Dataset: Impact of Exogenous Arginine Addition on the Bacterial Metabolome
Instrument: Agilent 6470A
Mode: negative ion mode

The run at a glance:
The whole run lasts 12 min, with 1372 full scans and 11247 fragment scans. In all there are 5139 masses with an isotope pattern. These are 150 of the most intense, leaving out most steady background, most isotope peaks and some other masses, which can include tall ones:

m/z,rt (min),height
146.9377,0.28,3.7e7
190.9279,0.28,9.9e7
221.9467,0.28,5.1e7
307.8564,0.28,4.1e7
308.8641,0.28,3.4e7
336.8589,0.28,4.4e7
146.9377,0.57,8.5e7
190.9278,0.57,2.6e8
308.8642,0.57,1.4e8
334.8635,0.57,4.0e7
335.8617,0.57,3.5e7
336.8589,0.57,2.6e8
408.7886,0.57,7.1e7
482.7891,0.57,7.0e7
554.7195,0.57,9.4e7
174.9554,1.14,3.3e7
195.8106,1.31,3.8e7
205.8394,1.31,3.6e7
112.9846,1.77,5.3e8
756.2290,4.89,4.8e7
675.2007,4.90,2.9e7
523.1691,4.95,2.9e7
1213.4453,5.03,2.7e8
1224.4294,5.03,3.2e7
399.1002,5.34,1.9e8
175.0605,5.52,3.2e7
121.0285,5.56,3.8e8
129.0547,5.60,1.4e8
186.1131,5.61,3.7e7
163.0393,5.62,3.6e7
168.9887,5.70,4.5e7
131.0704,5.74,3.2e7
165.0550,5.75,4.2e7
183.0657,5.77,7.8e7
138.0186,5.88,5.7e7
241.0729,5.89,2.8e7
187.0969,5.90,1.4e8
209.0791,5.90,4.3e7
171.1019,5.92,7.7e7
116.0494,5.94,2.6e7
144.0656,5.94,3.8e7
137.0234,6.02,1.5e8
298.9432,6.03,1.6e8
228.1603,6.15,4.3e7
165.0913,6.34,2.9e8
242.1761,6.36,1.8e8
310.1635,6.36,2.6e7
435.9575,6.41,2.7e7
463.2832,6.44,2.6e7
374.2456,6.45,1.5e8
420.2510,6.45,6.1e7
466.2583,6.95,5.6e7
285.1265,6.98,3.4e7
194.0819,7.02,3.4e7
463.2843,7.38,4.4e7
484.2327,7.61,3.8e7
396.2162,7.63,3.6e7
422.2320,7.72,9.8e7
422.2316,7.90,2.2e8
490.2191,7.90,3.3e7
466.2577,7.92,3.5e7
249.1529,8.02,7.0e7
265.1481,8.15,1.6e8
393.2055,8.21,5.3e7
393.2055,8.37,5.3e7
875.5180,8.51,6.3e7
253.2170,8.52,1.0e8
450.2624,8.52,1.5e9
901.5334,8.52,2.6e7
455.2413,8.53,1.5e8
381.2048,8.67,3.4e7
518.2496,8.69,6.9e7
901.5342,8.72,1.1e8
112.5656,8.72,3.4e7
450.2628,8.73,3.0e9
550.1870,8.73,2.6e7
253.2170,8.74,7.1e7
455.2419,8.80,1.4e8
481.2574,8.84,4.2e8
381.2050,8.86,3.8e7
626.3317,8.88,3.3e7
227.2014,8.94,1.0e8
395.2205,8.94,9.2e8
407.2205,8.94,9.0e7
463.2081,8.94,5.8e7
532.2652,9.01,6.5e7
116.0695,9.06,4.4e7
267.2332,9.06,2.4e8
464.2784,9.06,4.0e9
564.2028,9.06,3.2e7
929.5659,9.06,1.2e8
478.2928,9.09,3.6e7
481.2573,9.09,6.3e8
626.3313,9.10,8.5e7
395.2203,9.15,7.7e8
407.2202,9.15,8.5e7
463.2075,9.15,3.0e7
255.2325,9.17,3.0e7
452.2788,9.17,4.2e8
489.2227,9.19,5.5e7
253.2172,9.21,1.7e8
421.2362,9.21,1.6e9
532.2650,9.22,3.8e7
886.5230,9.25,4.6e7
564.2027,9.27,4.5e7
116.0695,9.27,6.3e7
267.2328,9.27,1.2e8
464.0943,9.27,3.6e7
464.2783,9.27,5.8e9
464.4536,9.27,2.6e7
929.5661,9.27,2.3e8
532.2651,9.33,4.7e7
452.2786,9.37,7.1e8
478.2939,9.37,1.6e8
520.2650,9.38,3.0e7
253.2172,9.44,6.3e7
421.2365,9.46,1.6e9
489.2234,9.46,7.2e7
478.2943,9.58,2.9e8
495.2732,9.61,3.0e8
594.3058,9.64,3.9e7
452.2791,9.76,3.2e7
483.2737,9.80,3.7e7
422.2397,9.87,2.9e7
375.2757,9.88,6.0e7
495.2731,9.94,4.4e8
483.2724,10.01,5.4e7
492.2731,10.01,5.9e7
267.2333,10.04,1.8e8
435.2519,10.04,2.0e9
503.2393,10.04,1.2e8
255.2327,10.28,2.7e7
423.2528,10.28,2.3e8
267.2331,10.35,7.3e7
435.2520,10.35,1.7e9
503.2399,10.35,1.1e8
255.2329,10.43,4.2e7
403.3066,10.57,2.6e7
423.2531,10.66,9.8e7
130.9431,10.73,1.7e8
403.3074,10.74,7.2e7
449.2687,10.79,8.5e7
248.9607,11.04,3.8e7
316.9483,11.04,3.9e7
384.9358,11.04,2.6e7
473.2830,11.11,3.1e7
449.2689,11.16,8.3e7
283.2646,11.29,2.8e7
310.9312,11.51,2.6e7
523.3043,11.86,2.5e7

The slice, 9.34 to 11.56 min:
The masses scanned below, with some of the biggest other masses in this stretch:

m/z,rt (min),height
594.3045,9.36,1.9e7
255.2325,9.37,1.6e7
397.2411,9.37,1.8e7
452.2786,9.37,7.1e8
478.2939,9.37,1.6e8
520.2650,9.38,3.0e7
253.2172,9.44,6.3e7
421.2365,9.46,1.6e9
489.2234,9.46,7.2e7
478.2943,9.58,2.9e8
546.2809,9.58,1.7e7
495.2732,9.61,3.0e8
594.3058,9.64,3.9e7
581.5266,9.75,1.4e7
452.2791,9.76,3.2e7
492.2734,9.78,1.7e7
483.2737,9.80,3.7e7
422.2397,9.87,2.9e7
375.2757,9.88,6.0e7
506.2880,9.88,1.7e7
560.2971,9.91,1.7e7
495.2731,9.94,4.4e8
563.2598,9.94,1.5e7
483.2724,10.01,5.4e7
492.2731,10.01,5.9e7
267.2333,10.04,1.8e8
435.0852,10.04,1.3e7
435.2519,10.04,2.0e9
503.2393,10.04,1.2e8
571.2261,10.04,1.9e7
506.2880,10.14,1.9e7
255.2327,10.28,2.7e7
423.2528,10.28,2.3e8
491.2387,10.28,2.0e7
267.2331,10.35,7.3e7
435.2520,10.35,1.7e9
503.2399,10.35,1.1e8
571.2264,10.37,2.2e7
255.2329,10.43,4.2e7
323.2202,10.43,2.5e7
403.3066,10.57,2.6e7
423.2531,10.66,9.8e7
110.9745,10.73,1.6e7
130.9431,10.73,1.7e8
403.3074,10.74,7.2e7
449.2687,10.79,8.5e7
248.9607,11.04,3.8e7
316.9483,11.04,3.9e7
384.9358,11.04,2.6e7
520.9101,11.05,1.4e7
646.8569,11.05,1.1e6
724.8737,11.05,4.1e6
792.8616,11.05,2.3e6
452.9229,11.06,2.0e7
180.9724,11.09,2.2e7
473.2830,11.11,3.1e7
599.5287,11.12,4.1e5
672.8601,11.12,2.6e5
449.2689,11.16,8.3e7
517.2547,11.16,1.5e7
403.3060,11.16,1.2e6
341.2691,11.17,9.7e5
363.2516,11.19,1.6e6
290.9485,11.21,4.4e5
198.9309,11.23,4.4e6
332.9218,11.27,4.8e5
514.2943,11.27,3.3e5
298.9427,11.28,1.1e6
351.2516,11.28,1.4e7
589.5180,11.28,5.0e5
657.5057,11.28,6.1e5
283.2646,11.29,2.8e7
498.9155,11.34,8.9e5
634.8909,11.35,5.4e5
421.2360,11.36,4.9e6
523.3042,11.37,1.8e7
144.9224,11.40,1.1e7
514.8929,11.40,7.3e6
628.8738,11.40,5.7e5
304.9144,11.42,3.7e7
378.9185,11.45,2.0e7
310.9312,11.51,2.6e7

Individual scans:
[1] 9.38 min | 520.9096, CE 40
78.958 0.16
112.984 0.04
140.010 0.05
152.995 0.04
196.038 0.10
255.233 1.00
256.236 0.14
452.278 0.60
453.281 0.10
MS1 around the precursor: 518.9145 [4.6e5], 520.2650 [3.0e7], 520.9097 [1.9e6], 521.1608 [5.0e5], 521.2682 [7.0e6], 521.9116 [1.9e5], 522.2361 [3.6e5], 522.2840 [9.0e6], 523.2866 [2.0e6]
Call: Likely inorganic or metal-containing ion. This scan alone may not settle the call. Confidence 0.78. The spectrum may be mixed.

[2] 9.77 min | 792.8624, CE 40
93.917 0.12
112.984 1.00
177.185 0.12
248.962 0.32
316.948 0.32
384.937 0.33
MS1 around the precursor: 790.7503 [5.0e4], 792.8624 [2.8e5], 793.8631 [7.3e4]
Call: Probably not a sample metabolite as such: salt cluster ion, C12H8O20F6Na9-. Confidence 0.64.

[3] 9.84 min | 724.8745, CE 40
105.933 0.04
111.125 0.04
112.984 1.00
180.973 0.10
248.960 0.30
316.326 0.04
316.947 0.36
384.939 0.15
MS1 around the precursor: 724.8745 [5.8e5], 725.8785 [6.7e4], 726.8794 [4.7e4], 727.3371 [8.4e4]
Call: Probably not a sample metabolite as such: salt cluster ion, C11H7O18F6Na8-. Confidence 0.87.

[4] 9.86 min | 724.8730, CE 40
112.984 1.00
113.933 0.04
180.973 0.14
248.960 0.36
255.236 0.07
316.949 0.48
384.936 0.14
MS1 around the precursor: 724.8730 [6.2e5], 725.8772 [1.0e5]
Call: Probably not a sample metabolite as such: salt cluster ion, C11H7O18F6Na8-. Confidence 0.87.

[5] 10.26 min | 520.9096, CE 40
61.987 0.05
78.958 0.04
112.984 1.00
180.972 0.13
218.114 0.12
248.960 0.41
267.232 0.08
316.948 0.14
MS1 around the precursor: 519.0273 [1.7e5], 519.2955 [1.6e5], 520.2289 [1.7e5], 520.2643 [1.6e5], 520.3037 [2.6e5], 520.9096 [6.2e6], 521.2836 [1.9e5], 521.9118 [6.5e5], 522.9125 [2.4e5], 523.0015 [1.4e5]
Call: Likely inorganic or metal-containing ion. Confidence 0.80.

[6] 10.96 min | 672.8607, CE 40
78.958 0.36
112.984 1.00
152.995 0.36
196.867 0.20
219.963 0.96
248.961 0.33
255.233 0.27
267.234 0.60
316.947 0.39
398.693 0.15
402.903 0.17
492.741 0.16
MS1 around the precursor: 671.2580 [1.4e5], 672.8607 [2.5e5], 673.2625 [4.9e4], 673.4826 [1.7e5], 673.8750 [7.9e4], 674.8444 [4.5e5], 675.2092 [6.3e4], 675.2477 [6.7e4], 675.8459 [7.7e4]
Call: Likely inorganic or metal-containing ion. Confidence 0.65.

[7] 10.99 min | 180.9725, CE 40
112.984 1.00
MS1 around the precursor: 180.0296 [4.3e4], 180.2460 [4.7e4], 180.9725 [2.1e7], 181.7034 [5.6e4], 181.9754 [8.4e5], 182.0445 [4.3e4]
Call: Likely inorganic or metal-containing ion. Confidence 0.65.

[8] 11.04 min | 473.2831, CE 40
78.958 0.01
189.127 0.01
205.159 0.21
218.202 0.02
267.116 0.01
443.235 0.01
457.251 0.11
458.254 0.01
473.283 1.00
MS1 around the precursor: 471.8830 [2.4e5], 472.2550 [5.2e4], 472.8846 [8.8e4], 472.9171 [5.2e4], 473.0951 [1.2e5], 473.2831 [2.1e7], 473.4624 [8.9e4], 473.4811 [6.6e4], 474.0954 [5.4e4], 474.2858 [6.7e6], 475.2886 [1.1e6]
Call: Likely formula C28H43O4P ([M-H]-, ion C28H42O4P-). Confidence 0.99.
Ranked candidates for C28H43O4P [M-H]-:
  bis(2,4-ditert-butylphenyl) hydrogen phosphate, CC(C)(C)c1ccc(OP(=O)(O)Oc2ccc(C(C)(C)C)cc2C(C)(C)C)c(C(C)(C)C)c1, p=44%
  bis(3,5-ditert-butyl-4-hydroxyphenyl)phosphinic acid, CC(C)(C)c1cc(P(=O)(O)c2cc(C(C)(C)C)c(O)c(C(C)(C)C)c2)cc(C(C)(C)C)c1O, p=11%
  bis(3,5-ditert-butylphenyl) hydrogen phosphate, CC(C)(C)c1cc(OP(=O)(O)Oc2cc(C(C)(C)C)cc(C(C)(C)C)c2)cc(C(C)(C)C)c1, p=4%
  none of these, p=41%
Fragment ions:
  473.283 C28H42O4P- precursor
  457.251 C27H38O4P- (CH4 lost)
  205.159 C14H21O-

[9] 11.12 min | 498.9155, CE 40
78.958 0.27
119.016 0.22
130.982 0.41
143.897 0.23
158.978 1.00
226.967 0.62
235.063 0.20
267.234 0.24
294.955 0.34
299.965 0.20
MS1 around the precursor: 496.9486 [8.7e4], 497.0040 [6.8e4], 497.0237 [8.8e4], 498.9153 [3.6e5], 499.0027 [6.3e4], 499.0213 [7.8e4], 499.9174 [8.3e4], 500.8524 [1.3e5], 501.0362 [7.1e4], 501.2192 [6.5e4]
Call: Likely inorganic or metal-containing ion. Confidence 0.80.

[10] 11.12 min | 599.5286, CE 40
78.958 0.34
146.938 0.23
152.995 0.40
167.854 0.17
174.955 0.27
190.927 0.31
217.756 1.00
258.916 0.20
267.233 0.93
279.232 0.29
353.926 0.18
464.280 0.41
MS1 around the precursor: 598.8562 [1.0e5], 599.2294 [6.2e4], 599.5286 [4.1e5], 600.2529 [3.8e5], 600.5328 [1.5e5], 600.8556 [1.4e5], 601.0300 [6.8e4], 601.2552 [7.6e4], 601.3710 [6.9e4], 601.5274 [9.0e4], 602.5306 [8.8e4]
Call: Likely inorganic or metal-containing ion. Confidence 0.65. The spectrum may be mixed.

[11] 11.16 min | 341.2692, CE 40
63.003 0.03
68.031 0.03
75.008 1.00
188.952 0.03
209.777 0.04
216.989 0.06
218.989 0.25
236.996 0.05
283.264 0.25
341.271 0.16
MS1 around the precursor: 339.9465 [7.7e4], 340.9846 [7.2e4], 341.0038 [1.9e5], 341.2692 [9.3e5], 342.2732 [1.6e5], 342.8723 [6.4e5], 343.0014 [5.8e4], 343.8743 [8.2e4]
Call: Composition C20H37O4-; not identified further. Confidence 0.99.
Fragment ions:
  341.271 C20H37O4- precursor
  283.264 C18H35O2- (C2H2O2 lost)
  75.008 C2H3O3-

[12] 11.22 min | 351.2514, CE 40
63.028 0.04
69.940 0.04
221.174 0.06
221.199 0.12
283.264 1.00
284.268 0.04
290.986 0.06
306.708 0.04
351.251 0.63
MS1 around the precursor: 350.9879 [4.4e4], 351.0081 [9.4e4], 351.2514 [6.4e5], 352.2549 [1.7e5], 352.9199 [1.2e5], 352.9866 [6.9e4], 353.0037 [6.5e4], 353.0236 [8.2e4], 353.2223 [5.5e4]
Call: Ion formula probably C21H35O4-. This scan alone may not settle the call.

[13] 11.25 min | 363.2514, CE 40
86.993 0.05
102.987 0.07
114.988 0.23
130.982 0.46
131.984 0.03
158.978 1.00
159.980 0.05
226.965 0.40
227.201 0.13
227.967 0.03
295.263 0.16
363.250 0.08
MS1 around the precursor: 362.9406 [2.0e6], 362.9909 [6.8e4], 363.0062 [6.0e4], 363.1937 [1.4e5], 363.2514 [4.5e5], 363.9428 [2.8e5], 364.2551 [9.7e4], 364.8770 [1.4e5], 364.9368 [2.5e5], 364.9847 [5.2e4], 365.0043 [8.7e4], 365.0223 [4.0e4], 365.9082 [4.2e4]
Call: Ion formula probably C22H35O4-. Much of the strong signal is not assigned to this ion. The spectrum may be mixed.

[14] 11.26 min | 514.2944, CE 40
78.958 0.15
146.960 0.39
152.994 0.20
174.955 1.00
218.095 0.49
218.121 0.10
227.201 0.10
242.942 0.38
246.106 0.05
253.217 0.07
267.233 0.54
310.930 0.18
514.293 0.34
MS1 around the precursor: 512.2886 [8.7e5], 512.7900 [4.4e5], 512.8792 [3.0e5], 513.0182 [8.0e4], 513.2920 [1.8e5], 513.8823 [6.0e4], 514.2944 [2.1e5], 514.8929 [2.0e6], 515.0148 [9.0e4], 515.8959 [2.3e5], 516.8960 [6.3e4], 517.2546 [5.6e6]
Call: Ion formula probably C26H45NO7P-. Another ion of the same compound would help confirm this. Much of the strong signal is not assigned to this ion. The spectrum may be mixed.

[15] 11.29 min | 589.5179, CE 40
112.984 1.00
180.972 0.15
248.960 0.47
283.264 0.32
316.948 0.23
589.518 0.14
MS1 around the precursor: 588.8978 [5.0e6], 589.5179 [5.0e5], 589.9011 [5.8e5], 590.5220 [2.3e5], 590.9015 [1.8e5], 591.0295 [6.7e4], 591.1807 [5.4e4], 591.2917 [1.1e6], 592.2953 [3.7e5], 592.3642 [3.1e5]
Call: Likely inorganic or metal-containing ion. Confidence 0.80. The spectrum may be mixed.

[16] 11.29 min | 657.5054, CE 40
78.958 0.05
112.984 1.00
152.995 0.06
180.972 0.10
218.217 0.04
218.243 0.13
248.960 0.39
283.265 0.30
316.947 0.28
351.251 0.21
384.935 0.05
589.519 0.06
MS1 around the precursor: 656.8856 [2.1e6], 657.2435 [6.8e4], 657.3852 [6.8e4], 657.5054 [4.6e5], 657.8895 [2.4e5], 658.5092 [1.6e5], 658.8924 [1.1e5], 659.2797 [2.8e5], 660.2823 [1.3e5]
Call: Likely inorganic or metal-containing ion. Confidence 0.80. The spectrum may be mixed.

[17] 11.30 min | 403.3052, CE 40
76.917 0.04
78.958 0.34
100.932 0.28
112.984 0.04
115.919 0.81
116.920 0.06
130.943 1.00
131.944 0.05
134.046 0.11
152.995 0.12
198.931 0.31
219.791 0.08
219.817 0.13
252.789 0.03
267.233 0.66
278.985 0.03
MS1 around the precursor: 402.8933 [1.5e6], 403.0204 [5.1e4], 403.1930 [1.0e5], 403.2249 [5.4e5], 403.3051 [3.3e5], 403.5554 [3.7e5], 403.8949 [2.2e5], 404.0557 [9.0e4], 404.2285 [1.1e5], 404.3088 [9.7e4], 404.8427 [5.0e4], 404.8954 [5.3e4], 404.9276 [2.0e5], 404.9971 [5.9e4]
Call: Ion formula probably C22H43O6-. Much of the strong signal is not assigned to this ion. The spectrum may be mixed.

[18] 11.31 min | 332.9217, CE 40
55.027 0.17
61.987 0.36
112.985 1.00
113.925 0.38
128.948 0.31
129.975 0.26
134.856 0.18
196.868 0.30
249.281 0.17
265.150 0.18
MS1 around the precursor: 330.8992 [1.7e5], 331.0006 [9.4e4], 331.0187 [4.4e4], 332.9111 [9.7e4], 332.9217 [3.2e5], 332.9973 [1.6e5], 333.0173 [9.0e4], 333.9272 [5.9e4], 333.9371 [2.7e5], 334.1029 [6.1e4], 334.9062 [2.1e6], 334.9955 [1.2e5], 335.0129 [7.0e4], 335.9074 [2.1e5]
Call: Likely inorganic or metal-containing ion. Confidence 0.80. The spectrum may be mixed.

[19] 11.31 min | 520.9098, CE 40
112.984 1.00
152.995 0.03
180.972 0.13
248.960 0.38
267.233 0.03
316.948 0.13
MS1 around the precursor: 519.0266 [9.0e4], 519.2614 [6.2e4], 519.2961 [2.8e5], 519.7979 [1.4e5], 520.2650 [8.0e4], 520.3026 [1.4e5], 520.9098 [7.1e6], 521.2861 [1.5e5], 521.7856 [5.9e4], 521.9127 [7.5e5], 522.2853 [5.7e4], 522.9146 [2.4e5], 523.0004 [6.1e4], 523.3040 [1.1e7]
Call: Likely inorganic or metal-containing ion. Confidence 0.80.

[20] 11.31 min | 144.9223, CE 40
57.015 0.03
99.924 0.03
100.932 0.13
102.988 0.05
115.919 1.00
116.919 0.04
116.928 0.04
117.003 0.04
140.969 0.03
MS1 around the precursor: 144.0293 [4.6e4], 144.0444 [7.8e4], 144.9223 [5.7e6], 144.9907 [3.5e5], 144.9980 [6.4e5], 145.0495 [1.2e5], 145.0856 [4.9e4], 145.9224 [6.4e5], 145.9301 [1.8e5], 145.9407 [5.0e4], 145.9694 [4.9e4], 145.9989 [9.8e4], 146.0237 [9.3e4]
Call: Likely inorganic or metal-containing ion. Confidence 0.80.

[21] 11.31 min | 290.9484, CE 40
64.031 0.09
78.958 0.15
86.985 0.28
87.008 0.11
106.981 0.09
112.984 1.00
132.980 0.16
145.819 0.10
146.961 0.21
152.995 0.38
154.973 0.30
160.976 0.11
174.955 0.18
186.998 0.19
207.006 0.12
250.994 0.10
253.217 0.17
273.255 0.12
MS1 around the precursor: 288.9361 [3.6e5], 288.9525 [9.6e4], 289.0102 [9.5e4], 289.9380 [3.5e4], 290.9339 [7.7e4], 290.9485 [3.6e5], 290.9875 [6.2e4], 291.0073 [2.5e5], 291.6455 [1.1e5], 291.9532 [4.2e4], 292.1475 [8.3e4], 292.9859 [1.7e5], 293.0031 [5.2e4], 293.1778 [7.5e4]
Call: Likely inorganic or metal-containing ion. Confidence 0.65. The spectrum may be mixed.

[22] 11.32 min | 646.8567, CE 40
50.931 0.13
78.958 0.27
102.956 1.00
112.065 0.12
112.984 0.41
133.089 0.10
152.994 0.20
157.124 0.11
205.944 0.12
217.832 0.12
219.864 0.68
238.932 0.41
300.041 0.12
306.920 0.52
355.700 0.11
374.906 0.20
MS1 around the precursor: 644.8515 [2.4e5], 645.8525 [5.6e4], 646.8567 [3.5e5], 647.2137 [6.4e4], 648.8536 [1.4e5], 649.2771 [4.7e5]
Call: Likely inorganic or metal-containing ion. Confidence 0.80.

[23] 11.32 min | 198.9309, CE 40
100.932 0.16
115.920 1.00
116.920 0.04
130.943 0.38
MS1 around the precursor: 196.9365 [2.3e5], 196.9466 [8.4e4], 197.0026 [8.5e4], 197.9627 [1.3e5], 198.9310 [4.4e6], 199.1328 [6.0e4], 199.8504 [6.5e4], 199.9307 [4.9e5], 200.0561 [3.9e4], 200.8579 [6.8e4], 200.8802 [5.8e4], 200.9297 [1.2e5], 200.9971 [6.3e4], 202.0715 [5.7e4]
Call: Likely inorganic or metal-containing ion. Confidence 0.80.

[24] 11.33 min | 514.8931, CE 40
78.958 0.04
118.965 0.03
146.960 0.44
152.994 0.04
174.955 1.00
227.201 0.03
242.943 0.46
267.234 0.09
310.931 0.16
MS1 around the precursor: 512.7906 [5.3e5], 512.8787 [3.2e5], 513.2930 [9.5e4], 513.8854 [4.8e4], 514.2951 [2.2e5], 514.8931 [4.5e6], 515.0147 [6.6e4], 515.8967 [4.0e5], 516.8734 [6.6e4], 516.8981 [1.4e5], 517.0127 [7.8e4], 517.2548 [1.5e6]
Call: Likely inorganic or metal-containing ion. Confidence 0.80.

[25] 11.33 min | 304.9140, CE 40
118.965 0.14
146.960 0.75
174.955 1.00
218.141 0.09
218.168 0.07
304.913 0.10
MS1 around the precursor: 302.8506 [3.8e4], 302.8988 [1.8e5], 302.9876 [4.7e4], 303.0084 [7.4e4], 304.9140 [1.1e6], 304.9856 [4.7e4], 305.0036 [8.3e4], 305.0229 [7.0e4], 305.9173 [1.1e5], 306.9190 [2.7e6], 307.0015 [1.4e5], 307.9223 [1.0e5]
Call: Likely inorganic or metal-containing ion. Confidence 0.80.

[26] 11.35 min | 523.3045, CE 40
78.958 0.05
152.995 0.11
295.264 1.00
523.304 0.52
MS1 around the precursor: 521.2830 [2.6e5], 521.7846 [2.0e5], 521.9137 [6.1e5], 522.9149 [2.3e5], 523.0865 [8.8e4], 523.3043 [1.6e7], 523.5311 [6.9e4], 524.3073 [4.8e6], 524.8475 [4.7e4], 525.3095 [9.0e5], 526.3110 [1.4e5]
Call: Lipid: LPG 19:1 (C25H49O9P, [M-H]-). Double-bond position and branching are not determined.
Fragment ions:
  523.304 C25H48O9P- precursor
  152.995 C3H6O5P-
  78.958 O3P-

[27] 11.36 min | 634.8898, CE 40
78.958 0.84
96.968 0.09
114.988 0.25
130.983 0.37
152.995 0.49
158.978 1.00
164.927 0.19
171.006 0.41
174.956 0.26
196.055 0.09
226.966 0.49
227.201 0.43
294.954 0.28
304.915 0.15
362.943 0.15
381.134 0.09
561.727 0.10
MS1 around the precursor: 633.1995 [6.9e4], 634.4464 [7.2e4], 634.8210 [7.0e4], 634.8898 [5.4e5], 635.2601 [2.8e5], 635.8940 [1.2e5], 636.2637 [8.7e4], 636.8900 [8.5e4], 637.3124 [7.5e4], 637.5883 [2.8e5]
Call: Likely inorganic or metal-containing ion. Confidence 0.80.

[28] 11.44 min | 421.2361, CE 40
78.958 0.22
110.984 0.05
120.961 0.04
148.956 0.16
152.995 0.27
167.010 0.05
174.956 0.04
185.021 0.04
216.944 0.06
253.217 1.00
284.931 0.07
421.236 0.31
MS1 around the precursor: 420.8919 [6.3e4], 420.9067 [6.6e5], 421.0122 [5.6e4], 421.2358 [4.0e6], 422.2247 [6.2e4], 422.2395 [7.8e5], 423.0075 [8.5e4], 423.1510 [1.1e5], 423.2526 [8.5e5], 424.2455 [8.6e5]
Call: Likely formula C20H39O7P ([M-H]-, ion C20H38O7P-). Confidence 0.95.
Ranked candidates for C20H39O7P [M-H]-:
  CCCCCCC=CCCCCCCCC(=O)OCC(O)COP(=O)(O)OC (in silico), p=17%
  CCCCCCC=CCCCCCCCC(=O)OC(CO)COP(=O)(O)OC (in silico), p=4%
  none of these, p=79%
Fragment ions:
  421.236 C20H38O7P- precursor
  253.217 C16H29O2-
  167.010 C4H8O5P-
  152.995 C3H6O5P-
  110.984 CH4O4P-
  78.958 O3P-

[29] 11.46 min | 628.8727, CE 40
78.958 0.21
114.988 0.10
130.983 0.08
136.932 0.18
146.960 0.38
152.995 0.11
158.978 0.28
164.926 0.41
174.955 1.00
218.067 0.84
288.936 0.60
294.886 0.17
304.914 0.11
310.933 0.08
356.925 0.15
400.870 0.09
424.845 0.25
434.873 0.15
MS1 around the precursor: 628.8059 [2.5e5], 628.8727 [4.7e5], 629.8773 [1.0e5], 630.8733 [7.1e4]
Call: Likely inorganic or metal-containing ion. Confidence 0.80.

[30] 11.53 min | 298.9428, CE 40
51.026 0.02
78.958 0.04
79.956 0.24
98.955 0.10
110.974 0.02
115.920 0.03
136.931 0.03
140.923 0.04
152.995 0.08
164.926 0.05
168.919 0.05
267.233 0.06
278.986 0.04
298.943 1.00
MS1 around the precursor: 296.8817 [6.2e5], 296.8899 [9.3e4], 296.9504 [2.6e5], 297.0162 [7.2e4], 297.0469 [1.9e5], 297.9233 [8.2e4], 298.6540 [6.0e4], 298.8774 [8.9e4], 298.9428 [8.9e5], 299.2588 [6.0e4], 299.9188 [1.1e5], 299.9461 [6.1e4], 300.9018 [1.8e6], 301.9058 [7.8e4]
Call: Likely inorganic or metal-containing ion. Confidence 0.80.

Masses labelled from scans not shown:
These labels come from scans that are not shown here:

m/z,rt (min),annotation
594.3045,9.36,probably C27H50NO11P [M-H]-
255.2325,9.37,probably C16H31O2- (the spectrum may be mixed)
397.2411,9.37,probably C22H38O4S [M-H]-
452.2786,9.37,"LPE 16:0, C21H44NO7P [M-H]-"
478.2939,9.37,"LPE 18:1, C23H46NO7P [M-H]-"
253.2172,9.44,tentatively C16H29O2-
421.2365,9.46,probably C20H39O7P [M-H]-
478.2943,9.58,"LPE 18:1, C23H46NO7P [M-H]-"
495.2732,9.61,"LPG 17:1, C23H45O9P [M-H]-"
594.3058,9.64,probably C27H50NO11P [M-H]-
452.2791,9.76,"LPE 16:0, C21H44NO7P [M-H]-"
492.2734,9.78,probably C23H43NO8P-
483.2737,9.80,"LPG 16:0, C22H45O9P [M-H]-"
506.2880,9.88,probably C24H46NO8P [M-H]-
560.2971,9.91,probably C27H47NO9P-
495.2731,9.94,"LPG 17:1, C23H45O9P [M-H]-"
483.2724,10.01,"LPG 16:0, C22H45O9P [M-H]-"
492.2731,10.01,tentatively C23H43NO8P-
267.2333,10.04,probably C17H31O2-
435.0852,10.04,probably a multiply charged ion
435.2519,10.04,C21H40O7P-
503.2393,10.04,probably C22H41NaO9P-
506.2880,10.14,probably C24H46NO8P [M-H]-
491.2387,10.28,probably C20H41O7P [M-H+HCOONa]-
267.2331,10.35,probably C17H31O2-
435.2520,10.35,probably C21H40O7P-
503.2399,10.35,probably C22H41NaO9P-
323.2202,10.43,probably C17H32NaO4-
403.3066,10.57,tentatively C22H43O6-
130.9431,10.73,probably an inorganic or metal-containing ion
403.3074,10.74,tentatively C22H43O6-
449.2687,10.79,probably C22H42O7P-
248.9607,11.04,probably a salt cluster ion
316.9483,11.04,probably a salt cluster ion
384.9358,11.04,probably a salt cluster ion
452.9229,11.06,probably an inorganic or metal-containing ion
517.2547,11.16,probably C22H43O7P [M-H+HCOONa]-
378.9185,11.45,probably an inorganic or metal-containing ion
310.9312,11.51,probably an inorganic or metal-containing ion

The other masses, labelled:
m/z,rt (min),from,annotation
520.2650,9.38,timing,probably [M-H+HCOONa]- of the molecule that gives 452.2786 (LPE 16:0)
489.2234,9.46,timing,probably [M-H+HCOONa]- of the molecule that gives 421.2365 (C20H39O7P)
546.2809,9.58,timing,probably [M-H+HCOONa]- of the molecule that gives 478.2943 (LPE 18:1)
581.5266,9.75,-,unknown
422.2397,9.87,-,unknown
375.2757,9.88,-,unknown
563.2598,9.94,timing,probably [M-H+HCOONa]- of the molecule that gives 495.2731 (LPG 17:1)
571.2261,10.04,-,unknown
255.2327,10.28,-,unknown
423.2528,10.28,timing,probably [M-H]- of the molecule that gives 491.2387 (C20H41O7P)
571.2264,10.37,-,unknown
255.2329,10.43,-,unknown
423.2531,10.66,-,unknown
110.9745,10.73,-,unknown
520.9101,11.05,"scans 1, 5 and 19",probably an inorganic or metal-containing ion
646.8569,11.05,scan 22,probably an inorganic or metal-containing ion
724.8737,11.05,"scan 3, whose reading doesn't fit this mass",unknown
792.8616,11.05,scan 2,probably a salt cluster ion
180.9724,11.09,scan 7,probably an inorganic or metal-containing ion
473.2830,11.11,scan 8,probably C28H43O4P [M-H]-
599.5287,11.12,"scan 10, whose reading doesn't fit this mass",unknown
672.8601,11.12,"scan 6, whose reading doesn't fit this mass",unknown
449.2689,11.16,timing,probably [M-H]- of the molecule that gives 517.2547 (C22H43O7P)
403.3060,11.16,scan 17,tentatively C22H43O6- (the spectrum may be mixed)
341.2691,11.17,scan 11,C20H37O4-
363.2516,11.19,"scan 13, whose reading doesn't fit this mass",unknown
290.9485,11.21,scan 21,probably an inorganic or metal-containing ion
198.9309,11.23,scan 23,probably an inorganic or metal-containing ion
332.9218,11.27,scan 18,probably an inorganic or metal-containing ion
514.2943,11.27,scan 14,tentatively C26H45NO7P- (the spectrum may be mixed)
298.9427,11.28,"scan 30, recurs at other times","probably an inorganic or metal-containing ion (perhaps background, or a peak's tail)"
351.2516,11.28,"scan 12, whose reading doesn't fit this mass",unknown
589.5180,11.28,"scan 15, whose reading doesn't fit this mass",unknown
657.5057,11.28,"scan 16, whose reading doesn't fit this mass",unknown
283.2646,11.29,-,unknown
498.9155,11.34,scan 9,probably an inorganic or metal-containing ion
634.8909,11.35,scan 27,probably an inorganic or metal-containing ion
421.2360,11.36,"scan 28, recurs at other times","probably C20H39O7P [M-H]- (perhaps background, or a peak's tail)"
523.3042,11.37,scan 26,"LPG 19:1, C25H49O9P [M-H]-"
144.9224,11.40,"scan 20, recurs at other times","probably an inorganic or metal-containing ion (perhaps background, or a peak's tail)"
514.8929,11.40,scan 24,probably an inorganic or metal-containing ion
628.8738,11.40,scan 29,probably an inorganic or metal-containing ion
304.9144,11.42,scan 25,probably an inorganic or metal-containing ion

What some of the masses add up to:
- At 9.37 min, 2 masses probably come from one molecule, LPE 16:0 (C21H44NO7P): 452.2786 [M-H]- and 520.2650 [M-H+HCOONa]-.
- At 9.46 min, 2 masses probably come from one molecule, C20H39O7P: 421.2365 [M-H]- and 489.2234 [M-H+HCOONa]-.
- At 9.58 min, 2 masses probably come from one molecule, LPE 18:1 (C23H46NO7P): 478.2943 [M-H]- and 546.2809 [M-H+HCOONa]-.
- At 9.94 min, 2 masses probably come from one molecule, LPG 17:1 (C23H45O9P): 495.2731 [M-H]- and 563.2598 [M-H+HCOONa]-.
- At 10.28 min, 2 masses probably come from one molecule, C20H41O7P: 491.2387 [M-H+HCOONa]- and 423.2528 [M-H]-.
- At 11.16 min, 2 masses probably come from one molecule, C22H43O7P: 517.2547 [M-H+HCOONa]- and 449.2689 [M-H]-.